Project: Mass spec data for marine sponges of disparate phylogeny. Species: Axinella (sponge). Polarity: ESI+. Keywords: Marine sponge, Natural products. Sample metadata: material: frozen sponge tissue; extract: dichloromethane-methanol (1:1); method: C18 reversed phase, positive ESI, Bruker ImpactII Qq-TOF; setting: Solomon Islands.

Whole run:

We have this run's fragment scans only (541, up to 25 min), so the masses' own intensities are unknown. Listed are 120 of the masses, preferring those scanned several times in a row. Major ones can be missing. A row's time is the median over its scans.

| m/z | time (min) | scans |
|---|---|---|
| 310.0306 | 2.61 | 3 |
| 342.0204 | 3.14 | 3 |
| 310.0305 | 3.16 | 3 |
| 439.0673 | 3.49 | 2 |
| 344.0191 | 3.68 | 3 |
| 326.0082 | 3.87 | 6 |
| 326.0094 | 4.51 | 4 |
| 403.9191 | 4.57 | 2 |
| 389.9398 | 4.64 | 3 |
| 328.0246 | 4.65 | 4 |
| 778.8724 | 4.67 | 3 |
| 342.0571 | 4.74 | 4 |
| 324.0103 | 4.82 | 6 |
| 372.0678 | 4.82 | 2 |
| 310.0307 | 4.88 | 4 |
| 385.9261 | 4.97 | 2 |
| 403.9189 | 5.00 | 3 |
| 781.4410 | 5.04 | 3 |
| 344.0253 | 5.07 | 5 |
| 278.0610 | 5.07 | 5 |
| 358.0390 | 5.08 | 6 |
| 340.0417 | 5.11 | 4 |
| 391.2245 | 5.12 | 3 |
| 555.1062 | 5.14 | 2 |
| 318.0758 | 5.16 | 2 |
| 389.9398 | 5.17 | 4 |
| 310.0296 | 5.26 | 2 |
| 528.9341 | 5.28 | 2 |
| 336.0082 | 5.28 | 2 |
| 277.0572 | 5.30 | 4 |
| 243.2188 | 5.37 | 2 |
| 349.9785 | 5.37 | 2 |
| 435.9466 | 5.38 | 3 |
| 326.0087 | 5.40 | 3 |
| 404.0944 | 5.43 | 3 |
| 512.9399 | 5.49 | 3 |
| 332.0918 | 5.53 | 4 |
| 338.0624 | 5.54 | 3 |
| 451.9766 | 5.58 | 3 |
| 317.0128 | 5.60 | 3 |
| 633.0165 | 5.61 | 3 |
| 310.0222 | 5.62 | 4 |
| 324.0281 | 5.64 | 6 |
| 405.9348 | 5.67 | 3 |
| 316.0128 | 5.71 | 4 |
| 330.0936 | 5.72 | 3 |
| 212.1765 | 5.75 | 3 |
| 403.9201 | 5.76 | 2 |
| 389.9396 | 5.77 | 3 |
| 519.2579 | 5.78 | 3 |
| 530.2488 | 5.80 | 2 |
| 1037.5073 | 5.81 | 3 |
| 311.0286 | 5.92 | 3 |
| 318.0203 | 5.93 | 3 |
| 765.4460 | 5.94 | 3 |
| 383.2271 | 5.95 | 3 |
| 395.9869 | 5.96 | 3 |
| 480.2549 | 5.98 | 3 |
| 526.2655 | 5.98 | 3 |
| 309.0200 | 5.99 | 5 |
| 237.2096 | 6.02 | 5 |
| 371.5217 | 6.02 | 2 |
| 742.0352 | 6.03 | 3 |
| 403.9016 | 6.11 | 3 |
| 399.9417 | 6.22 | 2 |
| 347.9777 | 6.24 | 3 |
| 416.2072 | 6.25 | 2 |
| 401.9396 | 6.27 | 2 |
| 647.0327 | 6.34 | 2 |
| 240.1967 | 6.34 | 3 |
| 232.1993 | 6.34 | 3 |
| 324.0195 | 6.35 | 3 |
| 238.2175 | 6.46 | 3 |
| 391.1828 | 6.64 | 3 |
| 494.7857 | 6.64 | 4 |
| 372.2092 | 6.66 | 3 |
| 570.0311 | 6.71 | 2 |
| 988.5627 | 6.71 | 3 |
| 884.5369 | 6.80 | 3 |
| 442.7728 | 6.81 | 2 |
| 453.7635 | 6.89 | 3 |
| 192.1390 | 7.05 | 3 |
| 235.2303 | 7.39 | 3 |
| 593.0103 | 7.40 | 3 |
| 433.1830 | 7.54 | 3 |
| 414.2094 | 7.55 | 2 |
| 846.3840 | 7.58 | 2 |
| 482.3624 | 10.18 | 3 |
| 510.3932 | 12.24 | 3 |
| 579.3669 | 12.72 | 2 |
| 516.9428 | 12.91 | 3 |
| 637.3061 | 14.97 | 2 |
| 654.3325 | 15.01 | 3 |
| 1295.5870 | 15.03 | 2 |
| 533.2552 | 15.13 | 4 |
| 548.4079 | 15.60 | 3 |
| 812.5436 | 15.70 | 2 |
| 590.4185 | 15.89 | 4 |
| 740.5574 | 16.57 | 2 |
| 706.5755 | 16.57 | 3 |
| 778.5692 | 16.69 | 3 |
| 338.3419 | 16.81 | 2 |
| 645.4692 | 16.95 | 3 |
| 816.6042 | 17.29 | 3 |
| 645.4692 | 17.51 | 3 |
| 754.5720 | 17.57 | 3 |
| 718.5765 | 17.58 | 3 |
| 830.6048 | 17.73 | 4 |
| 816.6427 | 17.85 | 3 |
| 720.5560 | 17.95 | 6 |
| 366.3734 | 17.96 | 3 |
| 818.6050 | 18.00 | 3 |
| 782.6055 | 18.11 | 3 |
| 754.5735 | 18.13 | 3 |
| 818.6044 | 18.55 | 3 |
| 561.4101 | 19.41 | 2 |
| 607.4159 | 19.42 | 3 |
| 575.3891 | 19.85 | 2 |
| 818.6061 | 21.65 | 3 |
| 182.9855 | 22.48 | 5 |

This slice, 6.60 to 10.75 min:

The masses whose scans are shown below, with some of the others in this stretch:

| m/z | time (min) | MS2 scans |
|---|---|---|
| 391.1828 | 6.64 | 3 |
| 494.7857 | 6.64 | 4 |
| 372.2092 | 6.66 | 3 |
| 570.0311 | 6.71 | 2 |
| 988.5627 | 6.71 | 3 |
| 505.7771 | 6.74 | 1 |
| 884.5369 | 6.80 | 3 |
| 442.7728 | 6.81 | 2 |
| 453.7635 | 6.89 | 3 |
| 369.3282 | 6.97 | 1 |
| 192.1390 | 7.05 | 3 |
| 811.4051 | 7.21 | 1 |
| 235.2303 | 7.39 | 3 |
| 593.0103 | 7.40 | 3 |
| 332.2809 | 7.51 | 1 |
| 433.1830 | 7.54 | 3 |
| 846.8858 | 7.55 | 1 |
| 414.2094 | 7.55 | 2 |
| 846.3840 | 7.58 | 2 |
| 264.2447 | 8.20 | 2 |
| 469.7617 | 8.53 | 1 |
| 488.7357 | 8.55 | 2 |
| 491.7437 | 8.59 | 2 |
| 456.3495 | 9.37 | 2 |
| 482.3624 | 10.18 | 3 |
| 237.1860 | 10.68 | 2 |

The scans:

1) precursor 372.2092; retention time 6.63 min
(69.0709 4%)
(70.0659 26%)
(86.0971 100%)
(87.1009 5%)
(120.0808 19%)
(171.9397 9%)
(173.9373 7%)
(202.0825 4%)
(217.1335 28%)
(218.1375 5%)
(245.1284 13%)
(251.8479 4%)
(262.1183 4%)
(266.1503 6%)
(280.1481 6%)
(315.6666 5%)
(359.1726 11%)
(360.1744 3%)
Low-mass fragments fit 120.0808 C8H10N+, 86.0971 C5H12N+, 70.0659 C4H8N+. Possible markers: 120.0808 (phenylalanine immonium), 86.0971 (leucine or isoleucine immonium), 70.0659 (proline immonium). No confident formula. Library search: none.

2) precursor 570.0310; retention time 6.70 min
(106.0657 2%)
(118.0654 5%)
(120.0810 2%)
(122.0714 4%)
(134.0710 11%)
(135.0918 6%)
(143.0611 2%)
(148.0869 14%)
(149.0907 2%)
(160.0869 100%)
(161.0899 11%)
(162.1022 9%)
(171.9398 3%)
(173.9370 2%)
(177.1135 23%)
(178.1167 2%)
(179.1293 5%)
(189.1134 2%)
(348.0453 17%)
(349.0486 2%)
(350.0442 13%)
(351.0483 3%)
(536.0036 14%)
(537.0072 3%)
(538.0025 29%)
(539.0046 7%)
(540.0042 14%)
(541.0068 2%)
Neutral losses: CH4O to 538.0025. Low-mass fragments fit 162.1022 C9H12N3+, 160.0869 C9H10N3+, 148.0869 C8H10N3+, 135.0918 C8H11N2+, 134.0710 C7H8N3+. No confident formula. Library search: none.

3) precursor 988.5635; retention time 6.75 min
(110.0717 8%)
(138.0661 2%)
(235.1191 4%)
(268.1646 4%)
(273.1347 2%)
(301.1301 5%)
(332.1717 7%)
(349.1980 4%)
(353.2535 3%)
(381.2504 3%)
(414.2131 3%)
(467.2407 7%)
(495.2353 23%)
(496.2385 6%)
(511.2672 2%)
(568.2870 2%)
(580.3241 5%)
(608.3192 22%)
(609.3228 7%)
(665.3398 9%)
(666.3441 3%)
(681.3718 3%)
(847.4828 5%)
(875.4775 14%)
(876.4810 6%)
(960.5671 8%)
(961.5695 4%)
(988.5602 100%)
C50H74N11O10+; most likely C50H73N11O10 as [M+H]+. No structure assigned.
Peaks: 988.5602: C50H74N11O10+ (precursor); 960.5671: C49H74N11O9+; 138.0661: C6H8N3O+; 110.0717: C5H8N3+

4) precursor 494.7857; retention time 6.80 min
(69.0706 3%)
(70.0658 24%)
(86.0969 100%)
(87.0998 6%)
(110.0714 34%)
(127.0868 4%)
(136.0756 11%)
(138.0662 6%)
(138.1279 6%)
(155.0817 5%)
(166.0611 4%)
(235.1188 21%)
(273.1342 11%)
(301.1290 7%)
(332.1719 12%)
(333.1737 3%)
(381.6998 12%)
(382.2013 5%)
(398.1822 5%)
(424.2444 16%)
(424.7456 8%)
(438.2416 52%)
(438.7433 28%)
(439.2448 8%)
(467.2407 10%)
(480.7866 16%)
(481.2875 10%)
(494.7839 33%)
Low-mass fragments fit 138.1279 C9H16N+, 138.0662 C6H8N3O+, 86.0969 C5H12N+, 70.0658 C4H8N+. Possible markers: 86.0969 (leucine or isoleucine immonium), 70.0658 (proline immonium). No confident formula. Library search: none.

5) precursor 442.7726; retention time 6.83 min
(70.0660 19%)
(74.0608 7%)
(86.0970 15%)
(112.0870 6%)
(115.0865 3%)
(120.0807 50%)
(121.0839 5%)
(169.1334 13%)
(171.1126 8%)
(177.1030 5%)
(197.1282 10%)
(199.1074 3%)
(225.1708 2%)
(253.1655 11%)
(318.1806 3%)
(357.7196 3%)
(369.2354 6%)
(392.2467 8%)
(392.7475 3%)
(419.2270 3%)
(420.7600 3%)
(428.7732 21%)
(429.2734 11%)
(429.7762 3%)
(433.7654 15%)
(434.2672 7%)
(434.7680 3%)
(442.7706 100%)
Low-mass fragments fit 120.0807 C8H10N+, 115.0865 C5H11N2O+, 86.0970 C5H12N+, 74.0608 C3H8NO+, 70.0660 C4H8N+. Possible markers: 120.0807 (phenylalanine immonium), 86.0970 (leucine or isoleucine immonium), 70.0660 (proline immonium). No confident formula. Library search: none.

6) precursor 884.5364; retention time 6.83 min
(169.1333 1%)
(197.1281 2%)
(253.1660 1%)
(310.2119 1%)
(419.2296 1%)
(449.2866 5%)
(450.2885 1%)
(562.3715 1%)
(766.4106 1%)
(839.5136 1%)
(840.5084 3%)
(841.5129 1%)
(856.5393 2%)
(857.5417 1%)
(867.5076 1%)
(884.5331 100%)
Neutral losses: NH3 to 867.5076, CO to 856.5393, CH3NO to 839.5136. No confident formula. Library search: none.

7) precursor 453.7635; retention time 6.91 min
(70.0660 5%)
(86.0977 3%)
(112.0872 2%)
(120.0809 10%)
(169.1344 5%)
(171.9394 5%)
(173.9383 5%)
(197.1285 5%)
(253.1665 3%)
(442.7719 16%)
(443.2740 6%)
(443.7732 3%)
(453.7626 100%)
Low-mass fragments fit 169.1344 C9H17N2O+, 120.0809 C8H10N+, 70.0660 C4H8N+. Possible markers: 120.0809 (phenylalanine immonium), 70.0660 (proline immonium). No confident formula. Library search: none.

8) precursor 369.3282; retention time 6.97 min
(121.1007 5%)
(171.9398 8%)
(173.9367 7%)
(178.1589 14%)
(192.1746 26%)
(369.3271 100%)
C25H41N2+; most likely C25H40N2 as [M+H]+. No structure assigned. This scan alone may not settle the call.
Chance of each structure for C25H40N2 [M+H]+: Haliclonadiamine, C1=CC2C(CC3CCCCC32)NCCCNC2CC3CCCCC3C2C=C1, p=24%; 1,3-bis(1-tricyclo[5.3.1.03,9]undecanyl)imidazolidine, C1CC2CC3CC(N4CCN(C56CC7CCCC(C5)C(C7)C6)C4)(C2)CC3C1, p=6%; 1,4-bis(2-adamantyl)-1,4-diazepane, C1CN(C2C3CC4CC(C3)CC2C4)CCN(C2C3CC4CC(C3)CC2C4)C1, p=5%; none of these, p=65%
Peaks: 369.3271: C25H41N2+ (precursor); 192.1746: C13H22N+; 178.1589: C12H20N+; 121.1007: C9H13+

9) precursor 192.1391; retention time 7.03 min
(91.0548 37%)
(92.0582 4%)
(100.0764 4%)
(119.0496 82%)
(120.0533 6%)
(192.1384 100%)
Composition C12H18NO+; not identified further. Class: Benzene and substituted derivatives.
Peaks: 192.1384: C12H18NO+ (precursor); 119.0496: C8H7O+; 100.0764: C5H10NO+; 91.0548: C7H7+

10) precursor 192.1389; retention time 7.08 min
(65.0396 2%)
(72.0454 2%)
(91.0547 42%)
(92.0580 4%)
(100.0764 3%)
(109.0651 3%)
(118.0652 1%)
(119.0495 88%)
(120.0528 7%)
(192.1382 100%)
Composition C12H18NO+; not identified further.
Peaks: 192.1382: C12H18NO+ (precursor); 119.0495: C8H7O+; 91.0547: C7H7+

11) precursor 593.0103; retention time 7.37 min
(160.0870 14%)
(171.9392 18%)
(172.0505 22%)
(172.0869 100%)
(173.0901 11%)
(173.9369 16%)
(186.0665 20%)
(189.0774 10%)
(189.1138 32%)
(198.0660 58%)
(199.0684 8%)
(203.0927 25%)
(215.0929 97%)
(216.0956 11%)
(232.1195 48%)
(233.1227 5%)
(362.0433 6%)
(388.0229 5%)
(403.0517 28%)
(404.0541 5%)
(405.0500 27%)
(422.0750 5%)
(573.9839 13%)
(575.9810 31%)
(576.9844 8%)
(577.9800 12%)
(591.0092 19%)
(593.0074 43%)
Neutral losses: NH3 to 575.9810. Low-mass fragments fit 172.0869 C10H10N3+, 160.0870 C9H10N3+. No confident formula. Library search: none.

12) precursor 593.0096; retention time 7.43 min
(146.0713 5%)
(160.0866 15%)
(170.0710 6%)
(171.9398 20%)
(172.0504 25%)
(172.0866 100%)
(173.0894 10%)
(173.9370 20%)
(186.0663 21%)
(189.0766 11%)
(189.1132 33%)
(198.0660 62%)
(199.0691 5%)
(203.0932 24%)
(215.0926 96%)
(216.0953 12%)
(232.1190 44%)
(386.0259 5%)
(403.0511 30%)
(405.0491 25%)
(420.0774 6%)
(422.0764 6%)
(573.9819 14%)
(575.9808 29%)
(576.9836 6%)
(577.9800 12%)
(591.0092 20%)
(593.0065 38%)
Neutral losses: NH3 to 575.9808. Low-mass fragments fit 172.0866 C10H10N3+, 170.0710 C10H8N3+, 160.0866 C9H10N3+, 146.0713 C8H8N3+. No confident formula. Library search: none.

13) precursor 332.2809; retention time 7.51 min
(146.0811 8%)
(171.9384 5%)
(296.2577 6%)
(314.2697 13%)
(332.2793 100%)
C18H38NO4+; most likely C18H37NO4 as [M+H]+. No structure assigned.
Chance of each structure for C18H37NO4 [M+H]+: 1-dodecyl-2-(hydroxymethyl)piperidine-3,4,5-triol, CCCCCCCCCCCCN1CC(O)C(O)C(O)C1CO, p=42%; batzellaside A, CCCCCCCCCCC(O)CC1CC(O)C(O)C(CO)N1, p=9%; CCCCCCCCCCCCC(O)C1NC(CO)C(O)C1O, p=8%; none of these, p=41%
Peaks: 332.2793: C18H38NO4+ (precursor); 314.2697: C18H36NO3+; 296.2577: C18H34NO2+; 146.0811: C6H12NO3+

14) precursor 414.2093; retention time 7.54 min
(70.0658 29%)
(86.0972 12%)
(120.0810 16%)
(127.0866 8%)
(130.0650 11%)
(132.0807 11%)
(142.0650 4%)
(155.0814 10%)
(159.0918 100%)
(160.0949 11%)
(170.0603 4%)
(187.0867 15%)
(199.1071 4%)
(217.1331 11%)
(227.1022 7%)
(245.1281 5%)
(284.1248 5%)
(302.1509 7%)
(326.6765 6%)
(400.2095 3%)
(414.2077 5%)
Low-mass fragments fit 159.0918 C10H11N2+, 132.0807 C9H10N+, 130.0650 C9H8N+, 120.0810 C8H10N+, 86.0972 C5H12N+, 70.0658 C4H8N+. Possible markers: 159.0918 (tryptophan immonium), 120.0810 (phenylalanine immonium), 70.0658 (proline immonium). No confident formula. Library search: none.

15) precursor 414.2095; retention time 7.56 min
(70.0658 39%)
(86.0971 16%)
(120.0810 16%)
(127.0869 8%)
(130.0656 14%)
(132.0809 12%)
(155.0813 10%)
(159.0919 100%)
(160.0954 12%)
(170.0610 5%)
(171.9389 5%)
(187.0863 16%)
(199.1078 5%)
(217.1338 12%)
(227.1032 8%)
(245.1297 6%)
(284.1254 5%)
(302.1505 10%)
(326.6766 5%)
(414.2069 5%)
Low-mass fragments fit 159.0919 C10H11N2+, 132.0809 C9H10N+, 130.0656 C9H8N+, 127.0869 C6H11N2O+, 120.0810 C8H10N+, 86.0971 C5H12N+, 70.0658 C4H8N+. Possible markers: 159.0919 (tryptophan immonium), 120.0810 (phenylalanine immonium), 86.0971 (leucine or isoleucine immonium). No confident formula. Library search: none.

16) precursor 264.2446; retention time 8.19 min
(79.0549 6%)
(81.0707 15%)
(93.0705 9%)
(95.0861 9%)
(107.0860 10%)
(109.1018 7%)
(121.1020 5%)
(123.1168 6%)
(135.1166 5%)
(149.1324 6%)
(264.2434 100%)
C16H30N3+; most likely C16H29N3 as [M+H]+. No structure assigned.
Peaks: 264.2434: C16H30N3+ (precursor); 149.1324: C11H17+; 135.1166: C10H15+; 123.1168: C9H15+; 121.1020: C9H13+; 109.1018: C8H13+; 107.0860: C8H11+; 95.0861: C7H11+; 93.0705: C7H9+; 81.0707: C6H9+; 79.0549: C6H7+

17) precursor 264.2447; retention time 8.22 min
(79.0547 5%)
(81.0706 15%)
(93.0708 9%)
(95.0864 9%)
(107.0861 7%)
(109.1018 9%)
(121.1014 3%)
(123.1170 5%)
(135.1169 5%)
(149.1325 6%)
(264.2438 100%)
C16H30N3+; most likely C16H29N3 as [M+H]+. No structure assigned.
Peaks: 264.2438: C16H30N3+ (precursor); 149.1325: C11H17+; 135.1169: C10H15+; 123.1170: C9H15+; 121.1014: C9H13+; 109.1018: C8H13+; 107.0861: C8H11+; 95.0864: C7H11+; 93.0708: C7H9+; 81.0706: C6H9+; 79.0547: C6H7+

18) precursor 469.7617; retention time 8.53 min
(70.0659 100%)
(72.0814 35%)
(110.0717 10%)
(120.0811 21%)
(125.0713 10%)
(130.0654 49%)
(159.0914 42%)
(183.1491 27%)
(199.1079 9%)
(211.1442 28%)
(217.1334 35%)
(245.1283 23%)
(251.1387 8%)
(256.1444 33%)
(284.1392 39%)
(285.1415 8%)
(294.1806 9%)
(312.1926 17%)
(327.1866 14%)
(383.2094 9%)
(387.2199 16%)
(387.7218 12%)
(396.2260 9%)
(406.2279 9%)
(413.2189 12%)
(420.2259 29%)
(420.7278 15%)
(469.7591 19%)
Low-mass fragments fit 159.0914 C10H11N2+, 130.0654 C9H8N+, 125.0713 C6H9N2O+, 120.0811 C8H10N+, 72.0814 C4H10N+, 70.0659 C4H8N+. Possible markers: 159.0914 (tryptophan immonium), 130.0654 (indole methylene), 120.0811 (phenylalanine immonium). No confident formula. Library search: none.

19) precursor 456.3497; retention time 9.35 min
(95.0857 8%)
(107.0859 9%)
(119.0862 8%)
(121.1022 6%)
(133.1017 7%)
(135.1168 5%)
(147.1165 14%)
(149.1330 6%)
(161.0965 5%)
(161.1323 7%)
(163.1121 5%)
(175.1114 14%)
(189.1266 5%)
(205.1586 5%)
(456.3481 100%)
Composition C29H46NO3+; not identified further.
Peaks: 456.3481: C29H46NO3+ (precursor); 205.1586: C14H21O+; 189.1266: C13H17O+; 175.1114: C12H15O+; 163.1121: C11H15O+; 161.1323: C12H17+; 161.0965: C11H13O+; 149.1330: C11H17+; 147.1165: C11H15+; 135.1168: C10H15+; 133.1017: C10H13+; 121.1022: C9H13+; 119.0862: C9H11+; 107.0859: C8H11+; 95.0857: C7H11+

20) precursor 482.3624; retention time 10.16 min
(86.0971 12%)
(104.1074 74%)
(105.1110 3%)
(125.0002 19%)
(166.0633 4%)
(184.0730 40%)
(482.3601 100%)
Lipid LPC O-16:0 (C24H52NO6P, [M+H]+); chains and positions are not fixed.
Peaks: 482.3601: C24H53NO6P+ (precursor); 184.0730: C5H15NO4P+; 166.0633: C5H13NO3P+; 125.0002: C2H6O4P+; 104.1074: C5H14NO+; 86.0971: C5H12N+

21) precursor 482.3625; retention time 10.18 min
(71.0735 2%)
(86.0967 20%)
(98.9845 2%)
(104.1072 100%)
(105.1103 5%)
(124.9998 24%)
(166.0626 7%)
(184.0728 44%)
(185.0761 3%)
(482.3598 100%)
C24H52NO6P, seen as [M+H]+: LPC O-16:0.
Peaks: 482.3598: C24H53NO6P+ (precursor); 184.0728: C5H15NO4P+; 166.0626: C5H13NO3P+; 124.9998: C2H6O4P+; 104.1072: C5H14NO+; 98.9845: H4O4P+; 86.0967: C5H12N+

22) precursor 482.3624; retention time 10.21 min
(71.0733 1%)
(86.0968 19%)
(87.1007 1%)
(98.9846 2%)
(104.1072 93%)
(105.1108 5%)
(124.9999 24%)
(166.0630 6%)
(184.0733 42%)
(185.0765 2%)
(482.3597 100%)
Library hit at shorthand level: LPC O-16:0 | C24H52NO6P | [M+H]+.
Peaks: 482.3597: C24H53NO6P+ (precursor); 184.0733: C5H15NO4P+; 166.0630: C5H13NO3P+; 124.9999: C2H6O4P+; 104.1072: C5H14NO+; 98.9846: H4O4P+; 86.0968: C5H12N+

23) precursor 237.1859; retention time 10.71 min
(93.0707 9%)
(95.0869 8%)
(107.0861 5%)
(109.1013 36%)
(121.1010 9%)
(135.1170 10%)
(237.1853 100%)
Composition C15H25O2+; not identified further.
Peaks: 237.1853: C15H25O2+ (precursor); 135.1170: C10H15+; 121.1010: C9H13+; 109.1013: C8H13+; 107.0861: C8H11+; 93.0707: C7H9+

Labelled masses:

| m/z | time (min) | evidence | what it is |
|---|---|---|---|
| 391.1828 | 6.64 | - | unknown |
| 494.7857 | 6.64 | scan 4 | unknown |
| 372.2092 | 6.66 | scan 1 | unknown |
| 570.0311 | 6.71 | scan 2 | unknown |
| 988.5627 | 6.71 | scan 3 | probably C50H73N11O10 [M+H]+ |
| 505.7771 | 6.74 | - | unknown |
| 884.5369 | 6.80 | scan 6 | unknown |
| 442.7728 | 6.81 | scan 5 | unknown |
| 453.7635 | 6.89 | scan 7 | unknown |
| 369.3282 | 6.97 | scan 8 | probably C25H40N2 [M+H]+ |
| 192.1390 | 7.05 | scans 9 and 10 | C12H18NO+ |
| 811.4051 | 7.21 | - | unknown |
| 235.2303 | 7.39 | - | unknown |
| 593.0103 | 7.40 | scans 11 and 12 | unknown |
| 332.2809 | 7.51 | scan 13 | probably C18H37NO4 [M+H]+ |
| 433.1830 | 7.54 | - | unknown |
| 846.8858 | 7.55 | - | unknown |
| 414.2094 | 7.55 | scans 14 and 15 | unknown |
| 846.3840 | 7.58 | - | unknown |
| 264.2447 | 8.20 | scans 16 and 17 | probably C16H29N3 [M+H]+ |
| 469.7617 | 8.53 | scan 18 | unknown |
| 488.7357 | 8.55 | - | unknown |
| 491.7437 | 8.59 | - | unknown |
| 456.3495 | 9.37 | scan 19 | C29H46NO3+ |
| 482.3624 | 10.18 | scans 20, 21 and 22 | LPC O-16:0, C24H52NO6P [M+H]+ |
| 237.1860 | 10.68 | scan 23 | C15H25O2+ |